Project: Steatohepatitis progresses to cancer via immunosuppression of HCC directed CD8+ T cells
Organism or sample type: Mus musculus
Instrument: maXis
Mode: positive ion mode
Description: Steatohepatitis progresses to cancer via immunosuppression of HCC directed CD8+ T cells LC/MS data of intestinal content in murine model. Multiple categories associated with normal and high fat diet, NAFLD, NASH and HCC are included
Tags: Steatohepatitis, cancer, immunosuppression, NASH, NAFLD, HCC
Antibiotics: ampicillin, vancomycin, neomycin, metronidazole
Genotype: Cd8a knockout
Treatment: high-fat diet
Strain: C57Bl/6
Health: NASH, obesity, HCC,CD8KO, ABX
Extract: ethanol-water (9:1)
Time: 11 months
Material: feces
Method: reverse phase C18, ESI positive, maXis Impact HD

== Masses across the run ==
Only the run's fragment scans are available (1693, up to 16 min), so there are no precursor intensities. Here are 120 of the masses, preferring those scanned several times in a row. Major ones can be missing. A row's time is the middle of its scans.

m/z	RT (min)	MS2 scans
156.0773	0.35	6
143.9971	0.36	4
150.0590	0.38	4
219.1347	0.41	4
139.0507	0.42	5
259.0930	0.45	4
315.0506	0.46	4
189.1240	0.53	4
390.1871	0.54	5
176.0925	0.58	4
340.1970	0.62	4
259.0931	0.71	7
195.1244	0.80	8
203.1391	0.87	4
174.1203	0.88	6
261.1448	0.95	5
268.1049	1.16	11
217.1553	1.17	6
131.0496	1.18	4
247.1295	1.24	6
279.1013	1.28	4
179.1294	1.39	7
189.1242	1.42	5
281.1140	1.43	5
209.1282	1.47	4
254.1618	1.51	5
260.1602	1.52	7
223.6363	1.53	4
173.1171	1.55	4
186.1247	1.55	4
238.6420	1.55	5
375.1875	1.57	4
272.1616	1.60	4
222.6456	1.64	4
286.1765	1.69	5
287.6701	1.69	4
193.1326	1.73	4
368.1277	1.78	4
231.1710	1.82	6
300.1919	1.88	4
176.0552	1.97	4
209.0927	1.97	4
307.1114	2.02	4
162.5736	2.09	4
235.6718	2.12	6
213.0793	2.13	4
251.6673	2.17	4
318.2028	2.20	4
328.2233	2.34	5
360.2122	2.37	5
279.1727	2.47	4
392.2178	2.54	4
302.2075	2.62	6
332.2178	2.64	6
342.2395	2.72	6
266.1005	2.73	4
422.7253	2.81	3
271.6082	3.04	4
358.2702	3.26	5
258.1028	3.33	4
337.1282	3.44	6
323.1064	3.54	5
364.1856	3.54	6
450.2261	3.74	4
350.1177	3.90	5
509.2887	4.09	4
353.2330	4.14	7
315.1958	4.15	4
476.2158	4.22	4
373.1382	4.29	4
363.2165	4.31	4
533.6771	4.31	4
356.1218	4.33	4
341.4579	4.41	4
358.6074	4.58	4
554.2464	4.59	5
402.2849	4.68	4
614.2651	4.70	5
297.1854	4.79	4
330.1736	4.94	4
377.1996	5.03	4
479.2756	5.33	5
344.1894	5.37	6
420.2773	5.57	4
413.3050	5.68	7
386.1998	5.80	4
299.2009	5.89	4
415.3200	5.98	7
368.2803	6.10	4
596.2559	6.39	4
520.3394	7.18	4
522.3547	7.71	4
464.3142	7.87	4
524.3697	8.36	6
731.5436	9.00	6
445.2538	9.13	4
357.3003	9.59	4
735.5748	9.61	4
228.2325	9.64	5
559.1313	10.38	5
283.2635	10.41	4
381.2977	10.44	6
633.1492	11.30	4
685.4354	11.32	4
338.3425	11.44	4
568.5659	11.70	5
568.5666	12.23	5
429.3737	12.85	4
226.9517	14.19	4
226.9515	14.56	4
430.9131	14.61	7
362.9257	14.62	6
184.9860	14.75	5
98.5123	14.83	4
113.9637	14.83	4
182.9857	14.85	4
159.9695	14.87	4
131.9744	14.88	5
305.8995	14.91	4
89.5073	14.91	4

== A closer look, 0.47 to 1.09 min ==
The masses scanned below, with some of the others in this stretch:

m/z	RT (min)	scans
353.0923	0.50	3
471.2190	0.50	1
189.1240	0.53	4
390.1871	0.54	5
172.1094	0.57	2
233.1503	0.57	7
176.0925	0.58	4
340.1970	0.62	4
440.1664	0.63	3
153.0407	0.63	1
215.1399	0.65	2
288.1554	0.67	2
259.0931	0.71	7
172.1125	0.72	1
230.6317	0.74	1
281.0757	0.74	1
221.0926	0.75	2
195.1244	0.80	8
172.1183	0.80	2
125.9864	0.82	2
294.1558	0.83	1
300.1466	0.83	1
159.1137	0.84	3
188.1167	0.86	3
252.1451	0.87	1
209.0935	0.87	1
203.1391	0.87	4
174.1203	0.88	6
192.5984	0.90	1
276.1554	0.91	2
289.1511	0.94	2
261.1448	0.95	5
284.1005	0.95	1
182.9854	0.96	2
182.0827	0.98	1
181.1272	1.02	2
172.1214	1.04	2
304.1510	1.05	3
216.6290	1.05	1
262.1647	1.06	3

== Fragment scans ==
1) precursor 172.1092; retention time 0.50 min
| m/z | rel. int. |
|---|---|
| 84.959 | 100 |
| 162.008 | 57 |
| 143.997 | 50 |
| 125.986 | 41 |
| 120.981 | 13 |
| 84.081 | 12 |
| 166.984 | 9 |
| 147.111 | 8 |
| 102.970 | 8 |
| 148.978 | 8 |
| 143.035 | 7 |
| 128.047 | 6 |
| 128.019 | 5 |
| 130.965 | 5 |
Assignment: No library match. No confident formula. Fragments with one fitting formula: 84.081 C5H10N+.

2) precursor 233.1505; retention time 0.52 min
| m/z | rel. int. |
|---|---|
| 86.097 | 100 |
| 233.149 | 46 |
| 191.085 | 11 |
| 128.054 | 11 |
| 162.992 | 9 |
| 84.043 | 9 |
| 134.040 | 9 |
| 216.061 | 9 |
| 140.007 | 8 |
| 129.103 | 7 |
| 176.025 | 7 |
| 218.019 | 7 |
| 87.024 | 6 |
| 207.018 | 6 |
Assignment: Likely formula C10H20N2O4 ([M+H]+, ion C10H21N2O4+). A better scan would help confirm this.
Peak assignments: 84.043 C4H6NO+ (loss of C6H15NO3); 86.097 C5H12N+ (loss of C5H9NO4); 129.103 C6H13N2O+ (loss of C4H8O3); 233.149 precursor

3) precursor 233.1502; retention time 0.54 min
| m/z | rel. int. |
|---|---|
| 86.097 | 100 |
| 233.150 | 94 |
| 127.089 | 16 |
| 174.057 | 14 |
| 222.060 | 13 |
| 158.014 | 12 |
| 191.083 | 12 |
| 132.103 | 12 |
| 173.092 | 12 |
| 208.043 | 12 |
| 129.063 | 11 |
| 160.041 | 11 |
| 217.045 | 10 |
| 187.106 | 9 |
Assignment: Likely formula C10H20N2O4 ([M+H]+, ion C10H21N2O4+). A better scan would help confirm this.
Peak assignments: 86.097 C5H12N+ (loss of C5H9NO4); 132.103 C6H14NO2+ (loss of C4H7NO2); 173.092 C7H13N2O3+ (loss of C3H8O); 187.106 C8H15N2O3+ (loss of C2H6O); 233.150 precursor

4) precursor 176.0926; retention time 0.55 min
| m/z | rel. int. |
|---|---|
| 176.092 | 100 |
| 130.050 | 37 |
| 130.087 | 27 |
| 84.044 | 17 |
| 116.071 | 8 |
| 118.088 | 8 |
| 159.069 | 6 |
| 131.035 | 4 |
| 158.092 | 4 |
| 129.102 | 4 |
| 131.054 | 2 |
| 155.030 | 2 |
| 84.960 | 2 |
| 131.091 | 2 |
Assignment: [M+H]+ of C7H13NO4; best candidate, uncertain: Poly(gamma-ethyl L-glutamate), CCOC(=O)CCC(N)C(=O)O.
Peak assignments: 84.044 C4H6NO+ (loss of C3H8O3); 116.071 C5H10NO2+ (loss of C2H4O2); 118.088 C5H12NO2+ (loss of C2H2O2); 130.050 C5H8NO3+ (loss of C2H6O); 130.087 C6H12NO2+ (loss of CH2O2); 131.035 C5H7O4+ (loss of C2H7N); 176.092 precursor
Structure candidates for C7H13NO4 [M+H]+, most likely first: Poly(gamma-ethyl L-glutamate), CCOC(=O)CCC(N)C(=O)O, p=0.67; other, p=0.33

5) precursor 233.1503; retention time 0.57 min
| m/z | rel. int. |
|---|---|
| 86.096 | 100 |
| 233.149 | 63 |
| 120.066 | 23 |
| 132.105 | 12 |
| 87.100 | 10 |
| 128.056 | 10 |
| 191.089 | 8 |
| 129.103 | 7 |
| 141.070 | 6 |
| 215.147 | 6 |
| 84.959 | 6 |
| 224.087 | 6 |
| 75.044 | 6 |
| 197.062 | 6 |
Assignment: Ion formula probably C10H21N2O4+. Class: Carboxylic acids and derivatives.
Peak assignments: 75.044 C3H7O2+ (loss of C7H14N2O2); 86.096 C5H12N+ (loss of C5H9NO4); 120.066 C4H10NO3+ (loss of C6H11NO); 129.103 C6H13N2O+ (loss of C4H8O3); 233.149 precursor

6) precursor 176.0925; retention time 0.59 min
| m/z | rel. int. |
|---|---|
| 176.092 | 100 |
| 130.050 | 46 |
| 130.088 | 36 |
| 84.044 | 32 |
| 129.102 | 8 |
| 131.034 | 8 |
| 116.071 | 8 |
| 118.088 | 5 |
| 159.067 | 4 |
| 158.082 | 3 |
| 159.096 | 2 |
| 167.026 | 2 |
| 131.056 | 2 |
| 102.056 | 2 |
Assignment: [M+H]+ of C7H13NO4; best candidate, uncertain: Poly(gamma-ethyl L-glutamate), CCOC(=O)CCC(N)C(=O)O. Class: Carboxylic acids and derivatives. A better scan would help confirm this.
Peak assignments: 84.044 C4H6NO+ (loss of C3H8O3); 116.071 C5H10NO2+ (loss of C2H4O2); 130.050 C5H8NO3+ (loss of C2H6O); 131.034 C5H7O4+ (loss of C2H7N); 158.082 C7H12NO3+ (loss of H2O); 176.092 precursor
Structure candidates for C7H13NO4 [M+H]+, most likely first: Poly(gamma-ethyl L-glutamate), CCOC(=O)CCC(N)C(=O)O, p=0.63; other, p=0.37

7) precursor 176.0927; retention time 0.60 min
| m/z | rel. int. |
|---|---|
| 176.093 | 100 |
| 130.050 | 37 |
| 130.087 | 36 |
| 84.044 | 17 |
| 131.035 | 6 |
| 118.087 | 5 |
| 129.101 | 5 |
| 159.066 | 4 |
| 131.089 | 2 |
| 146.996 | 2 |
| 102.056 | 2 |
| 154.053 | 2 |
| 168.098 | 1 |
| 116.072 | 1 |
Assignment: Likely Poly(gamma-ethyl L-glutamate), CCOC(=O)CCC(N)C(=O)O (C7H13NO4, [M+H]+).
Peak assignments: 84.044 C4H6NO+ (loss of C3H8O3); 102.056 C4H8NO2+ (loss of C3H6O2); 118.087 C5H12NO2+ (loss of C2H2O2); 130.050 C5H8NO3+ (loss of C2H6O); 130.087 C6H12NO2+ (loss of CH2O2); 131.035 C5H7O4+ (loss of C2H7N); 159.066 C7H11O4+ (loss of NH3); 176.093 precursor
Structure candidates for C7H13NO4 [M+H]+, most likely first: Poly(gamma-ethyl L-glutamate), CCOC(=O)CCC(N)C(=O)O, p=0.73; other, p=0.27

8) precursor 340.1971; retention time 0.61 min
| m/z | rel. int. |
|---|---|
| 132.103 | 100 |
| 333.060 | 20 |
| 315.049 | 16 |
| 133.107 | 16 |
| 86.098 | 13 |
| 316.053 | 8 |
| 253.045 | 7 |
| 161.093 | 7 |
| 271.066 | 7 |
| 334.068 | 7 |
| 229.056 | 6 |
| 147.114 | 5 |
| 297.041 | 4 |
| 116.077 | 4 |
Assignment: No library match. No confident formula. Fragments with one fitting formula: 132.103 C6H14NO2+, 86.098 C5H12N+.

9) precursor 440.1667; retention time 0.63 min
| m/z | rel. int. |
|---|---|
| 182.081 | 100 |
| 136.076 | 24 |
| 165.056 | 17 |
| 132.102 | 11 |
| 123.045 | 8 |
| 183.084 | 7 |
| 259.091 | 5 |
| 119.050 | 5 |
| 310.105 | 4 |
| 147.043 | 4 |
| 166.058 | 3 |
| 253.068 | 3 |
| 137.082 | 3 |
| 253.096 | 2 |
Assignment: Tentatively Glu-Glu-Tyr, NC(CCC(=O)O)C(=O)NC(CCC(=O)O)C(=O)NC(Cc1ccc(O)cc1)C(=O)O or a related isomer (C19H25N3O9, [M+H]+).
Peak assignments: 119.050 C8H7O+; 123.045 C7H7O2+; 132.102 C6H14NO2+; 136.076 C8H10NO+; 165.056 C9H9O3+; 182.081 C9H12NO3+; 259.091 C10H15N2O6+ (loss of C9H11NO3)
Structure candidates for C19H25N3O9 [M+H]+, most likely first: Glu-Glu-Tyr, NC(CCC(=O)O)C(=O)NC(CCC(=O)O)C(=O)NC(Cc1ccc(O)cc1)C(=O)O, p=0.41; Glu-Tyr-Glu, NC(CCC(=O)O)C(=O)NC(Cc1ccc(O)cc1)C(=O)NC(CCC(=O)O)C(=O)O, p=0.03; other, p=0.56

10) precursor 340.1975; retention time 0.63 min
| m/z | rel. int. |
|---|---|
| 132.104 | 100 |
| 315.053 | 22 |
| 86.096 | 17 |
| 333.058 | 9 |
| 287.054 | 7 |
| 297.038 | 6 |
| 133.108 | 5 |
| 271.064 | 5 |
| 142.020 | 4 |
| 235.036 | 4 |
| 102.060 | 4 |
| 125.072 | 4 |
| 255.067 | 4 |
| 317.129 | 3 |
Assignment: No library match. No confident formula. Fragments with one fitting formula: 132.104 C6H14NO2+, 86.096 C5H12N+.

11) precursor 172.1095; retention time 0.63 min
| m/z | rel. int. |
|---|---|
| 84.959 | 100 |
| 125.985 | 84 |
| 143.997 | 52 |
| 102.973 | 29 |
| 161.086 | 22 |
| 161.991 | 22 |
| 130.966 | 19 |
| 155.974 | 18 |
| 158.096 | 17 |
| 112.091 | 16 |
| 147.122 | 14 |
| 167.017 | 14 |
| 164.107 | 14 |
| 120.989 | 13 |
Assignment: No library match. No confident formula.

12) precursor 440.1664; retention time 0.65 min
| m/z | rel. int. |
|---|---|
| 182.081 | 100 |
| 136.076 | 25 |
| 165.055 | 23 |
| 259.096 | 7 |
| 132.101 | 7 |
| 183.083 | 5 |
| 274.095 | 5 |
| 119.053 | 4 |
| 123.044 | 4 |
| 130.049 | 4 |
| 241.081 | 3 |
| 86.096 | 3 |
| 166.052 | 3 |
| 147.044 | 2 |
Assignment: Tentatively Glu-Glu-Tyr, NC(CCC(=O)O)C(=O)NC(CCC(=O)O)C(=O)NC(Cc1ccc(O)cc1)C(=O)O or a related isomer (C19H25N3O9, [M+H]+).
Peak assignments: 132.101 C6H14NO2+; 136.076 C8H10NO+; 165.055 C9H9O3+; 182.081 C9H12NO3+; 259.096 C15H15O4+ (loss of C4H11N3O5)
Structure candidates for C19H25N3O9 [M+H]+, most likely first: Glu-Glu-Tyr, NC(CCC(=O)O)C(=O)NC(CCC(=O)O)C(=O)NC(Cc1ccc(O)cc1)C(=O)O, p=0.41; Glu-Tyr-Glu, NC(CCC(=O)O)C(=O)NC(Cc1ccc(O)cc1)C(=O)NC(CCC(=O)O)C(=O)O, p=0.03; other, p=0.56

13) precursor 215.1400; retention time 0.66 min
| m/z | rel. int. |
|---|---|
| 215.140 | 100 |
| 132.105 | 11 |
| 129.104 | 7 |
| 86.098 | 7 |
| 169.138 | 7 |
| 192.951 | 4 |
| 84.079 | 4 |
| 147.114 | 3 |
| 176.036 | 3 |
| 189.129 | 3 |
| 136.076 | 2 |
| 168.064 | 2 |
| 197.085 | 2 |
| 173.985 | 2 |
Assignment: Ion formula probably C10H19N2O3+.

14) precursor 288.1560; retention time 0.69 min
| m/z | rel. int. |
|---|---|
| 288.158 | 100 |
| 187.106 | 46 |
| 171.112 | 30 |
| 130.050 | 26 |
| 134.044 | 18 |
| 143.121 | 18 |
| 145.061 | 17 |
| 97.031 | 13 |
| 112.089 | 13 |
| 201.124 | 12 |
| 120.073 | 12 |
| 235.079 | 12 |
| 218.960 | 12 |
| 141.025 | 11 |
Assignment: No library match. No confident formula.

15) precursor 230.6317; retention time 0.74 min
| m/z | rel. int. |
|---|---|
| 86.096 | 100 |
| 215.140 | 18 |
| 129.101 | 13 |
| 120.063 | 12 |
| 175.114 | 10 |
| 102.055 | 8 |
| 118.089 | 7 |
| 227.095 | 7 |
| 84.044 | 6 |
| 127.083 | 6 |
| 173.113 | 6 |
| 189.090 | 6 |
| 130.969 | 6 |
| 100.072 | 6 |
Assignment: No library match. No confident formula.

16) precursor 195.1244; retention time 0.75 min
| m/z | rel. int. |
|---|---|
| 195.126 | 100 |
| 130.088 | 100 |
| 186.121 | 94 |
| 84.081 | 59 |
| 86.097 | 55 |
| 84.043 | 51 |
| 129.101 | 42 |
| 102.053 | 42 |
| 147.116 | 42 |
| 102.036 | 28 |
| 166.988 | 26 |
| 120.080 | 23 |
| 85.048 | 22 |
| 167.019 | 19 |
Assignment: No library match. No confident formula. Fragments with one fitting formula: 130.088 C6H12NO2+, 86.097 C5H12N+, 84.081 C5H10N+.

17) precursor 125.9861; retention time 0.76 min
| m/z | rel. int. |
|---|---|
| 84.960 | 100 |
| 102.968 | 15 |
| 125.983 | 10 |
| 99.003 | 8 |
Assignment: Ion formula probably C3H6Cl2N+. A better scan would help confirm this.
Peak assignments: 84.960 CH3Cl2+ (loss of C2H3N)

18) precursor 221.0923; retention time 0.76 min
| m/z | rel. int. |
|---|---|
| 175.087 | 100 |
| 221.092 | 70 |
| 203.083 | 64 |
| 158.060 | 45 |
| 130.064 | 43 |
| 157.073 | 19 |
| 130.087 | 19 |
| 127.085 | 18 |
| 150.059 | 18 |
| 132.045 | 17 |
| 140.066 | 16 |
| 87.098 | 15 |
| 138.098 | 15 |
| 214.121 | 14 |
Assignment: Likely formula C11H12N2O3 ([M+H]+, ion C11H13N2O3+).
Peak assignments: 130.064 C9H8N+ (loss of C2H5NO3); 132.045 C8H6NO+ (loss of C3H7NO2); 158.060 C10H8NO+ (loss of CH5NO2); 175.087 C10H11N2O+ (loss of CH2O2); 203.083 C11H11N2O2+ (loss of H2O); 221.092 precursor

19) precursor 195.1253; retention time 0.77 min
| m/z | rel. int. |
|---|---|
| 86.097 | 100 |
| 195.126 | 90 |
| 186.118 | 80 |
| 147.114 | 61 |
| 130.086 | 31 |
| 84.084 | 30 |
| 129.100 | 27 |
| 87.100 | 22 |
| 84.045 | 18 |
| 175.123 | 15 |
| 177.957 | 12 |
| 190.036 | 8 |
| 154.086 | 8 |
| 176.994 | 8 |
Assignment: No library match. No confident formula. Fragments with one fitting formula: 86.097 C5H12N+, 84.045 C4H6NO+.

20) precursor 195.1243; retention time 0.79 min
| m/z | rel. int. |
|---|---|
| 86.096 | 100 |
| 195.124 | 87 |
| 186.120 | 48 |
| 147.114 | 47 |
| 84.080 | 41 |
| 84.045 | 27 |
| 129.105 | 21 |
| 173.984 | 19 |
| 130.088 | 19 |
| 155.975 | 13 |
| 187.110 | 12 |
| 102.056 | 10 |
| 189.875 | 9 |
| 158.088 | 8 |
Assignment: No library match. No confident formula. Fragments with one fitting formula: 130.088 C6H12NO2+, 86.096 C5H12N+, 84.080 C5H10N+, 84.045 C4H6NO+.

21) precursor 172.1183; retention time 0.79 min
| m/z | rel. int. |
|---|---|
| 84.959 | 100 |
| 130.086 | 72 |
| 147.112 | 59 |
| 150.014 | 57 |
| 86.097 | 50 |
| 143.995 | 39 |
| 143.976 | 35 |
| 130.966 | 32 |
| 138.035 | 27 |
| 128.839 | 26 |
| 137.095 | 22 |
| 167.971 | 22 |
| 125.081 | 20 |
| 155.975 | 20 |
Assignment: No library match. No confident formula.

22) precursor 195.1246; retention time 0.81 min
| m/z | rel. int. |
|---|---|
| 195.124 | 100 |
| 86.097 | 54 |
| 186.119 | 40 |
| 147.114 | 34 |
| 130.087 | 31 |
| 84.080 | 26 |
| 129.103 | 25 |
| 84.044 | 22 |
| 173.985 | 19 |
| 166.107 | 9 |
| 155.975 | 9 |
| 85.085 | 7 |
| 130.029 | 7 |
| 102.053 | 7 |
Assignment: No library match. No confident formula. Fragments with one fitting formula: 86.097 C5H12N+, 84.080 C5H10N+.

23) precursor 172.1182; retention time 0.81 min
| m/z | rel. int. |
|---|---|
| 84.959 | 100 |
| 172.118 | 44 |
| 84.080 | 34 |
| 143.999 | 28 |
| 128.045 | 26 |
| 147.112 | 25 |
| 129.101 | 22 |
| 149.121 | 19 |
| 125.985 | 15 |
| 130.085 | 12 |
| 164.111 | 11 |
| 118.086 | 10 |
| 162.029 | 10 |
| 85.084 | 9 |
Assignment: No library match. No confident formula.

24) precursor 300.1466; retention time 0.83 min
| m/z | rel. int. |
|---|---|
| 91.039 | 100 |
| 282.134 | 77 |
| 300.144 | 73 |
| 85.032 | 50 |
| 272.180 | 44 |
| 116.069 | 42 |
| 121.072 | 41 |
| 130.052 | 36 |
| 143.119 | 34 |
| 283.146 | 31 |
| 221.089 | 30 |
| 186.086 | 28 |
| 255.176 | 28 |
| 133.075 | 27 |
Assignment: Ion formula probably C14H22NO6+. A better scan would help confirm this.

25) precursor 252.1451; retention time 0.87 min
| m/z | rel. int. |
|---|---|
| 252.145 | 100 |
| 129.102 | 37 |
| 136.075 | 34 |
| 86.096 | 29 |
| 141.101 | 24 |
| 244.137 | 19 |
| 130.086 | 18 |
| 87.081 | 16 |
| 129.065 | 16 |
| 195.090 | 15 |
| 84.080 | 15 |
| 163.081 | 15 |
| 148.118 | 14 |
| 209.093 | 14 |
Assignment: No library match. No confident formula. Fragments with one fitting formula: 86.096 C5H12N+, 84.080 C5H10N+.

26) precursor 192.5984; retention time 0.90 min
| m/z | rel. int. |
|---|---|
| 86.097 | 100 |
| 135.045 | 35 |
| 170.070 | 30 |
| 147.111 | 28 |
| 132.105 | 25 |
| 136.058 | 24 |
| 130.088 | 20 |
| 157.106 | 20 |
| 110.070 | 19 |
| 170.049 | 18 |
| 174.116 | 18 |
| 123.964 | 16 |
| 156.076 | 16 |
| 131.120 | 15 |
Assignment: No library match. No confident formula.

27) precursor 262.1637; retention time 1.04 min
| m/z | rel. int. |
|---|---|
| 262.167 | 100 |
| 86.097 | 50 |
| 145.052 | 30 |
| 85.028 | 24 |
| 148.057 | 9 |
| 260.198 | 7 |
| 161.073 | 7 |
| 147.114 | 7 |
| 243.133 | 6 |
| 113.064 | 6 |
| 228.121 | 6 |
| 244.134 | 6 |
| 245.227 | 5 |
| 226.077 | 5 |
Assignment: Ion formula probably C12H24NO5+. A better scan would help confirm this.

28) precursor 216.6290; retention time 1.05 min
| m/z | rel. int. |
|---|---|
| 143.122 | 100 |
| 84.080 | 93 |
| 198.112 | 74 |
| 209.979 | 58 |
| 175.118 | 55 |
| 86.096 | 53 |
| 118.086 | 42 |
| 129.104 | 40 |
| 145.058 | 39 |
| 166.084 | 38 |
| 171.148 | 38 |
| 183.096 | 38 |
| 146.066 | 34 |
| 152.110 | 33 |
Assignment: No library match. No confident formula.

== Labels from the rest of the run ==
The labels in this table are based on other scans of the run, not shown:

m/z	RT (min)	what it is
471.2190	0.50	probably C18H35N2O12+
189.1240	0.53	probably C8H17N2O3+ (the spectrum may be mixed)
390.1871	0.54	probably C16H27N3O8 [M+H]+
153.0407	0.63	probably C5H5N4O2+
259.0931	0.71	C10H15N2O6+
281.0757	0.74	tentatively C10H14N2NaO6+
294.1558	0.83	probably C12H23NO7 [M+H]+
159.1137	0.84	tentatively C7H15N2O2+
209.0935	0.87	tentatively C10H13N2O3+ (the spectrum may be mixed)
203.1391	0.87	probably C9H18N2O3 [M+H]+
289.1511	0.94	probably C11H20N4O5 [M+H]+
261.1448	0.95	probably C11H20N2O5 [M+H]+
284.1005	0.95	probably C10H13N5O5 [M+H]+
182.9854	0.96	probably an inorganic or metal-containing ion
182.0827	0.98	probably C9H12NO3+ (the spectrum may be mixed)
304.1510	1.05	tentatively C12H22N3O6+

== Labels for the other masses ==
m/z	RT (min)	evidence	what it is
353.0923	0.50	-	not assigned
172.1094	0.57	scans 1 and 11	not assigned
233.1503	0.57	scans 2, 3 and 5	probably C10H20N2O4 [M+H]+
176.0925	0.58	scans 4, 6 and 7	likely Poly(gamma-ethyl L-glutamate), C7H13NO4 [M+H]+
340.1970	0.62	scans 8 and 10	not assigned
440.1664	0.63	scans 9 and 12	tentatively Glu-Glu-Tyr or an isomer, C19H25N3O9 [M+H]+
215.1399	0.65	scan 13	tentatively C10H19N2O3+
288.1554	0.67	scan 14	not assigned
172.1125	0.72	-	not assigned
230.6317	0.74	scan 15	not assigned
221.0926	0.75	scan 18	probably C11H12N2O3 [M+H]+
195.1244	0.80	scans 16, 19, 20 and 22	not assigned
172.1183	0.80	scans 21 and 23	not assigned
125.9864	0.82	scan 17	tentatively C3H6Cl2N+
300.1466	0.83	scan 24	tentatively C14H22NO6+
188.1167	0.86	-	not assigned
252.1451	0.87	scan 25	not assigned
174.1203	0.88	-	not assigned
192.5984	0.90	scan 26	not assigned
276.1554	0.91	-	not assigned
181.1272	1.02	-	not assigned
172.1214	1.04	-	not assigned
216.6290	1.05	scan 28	not assigned
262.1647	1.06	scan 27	tentatively C12H24NO5+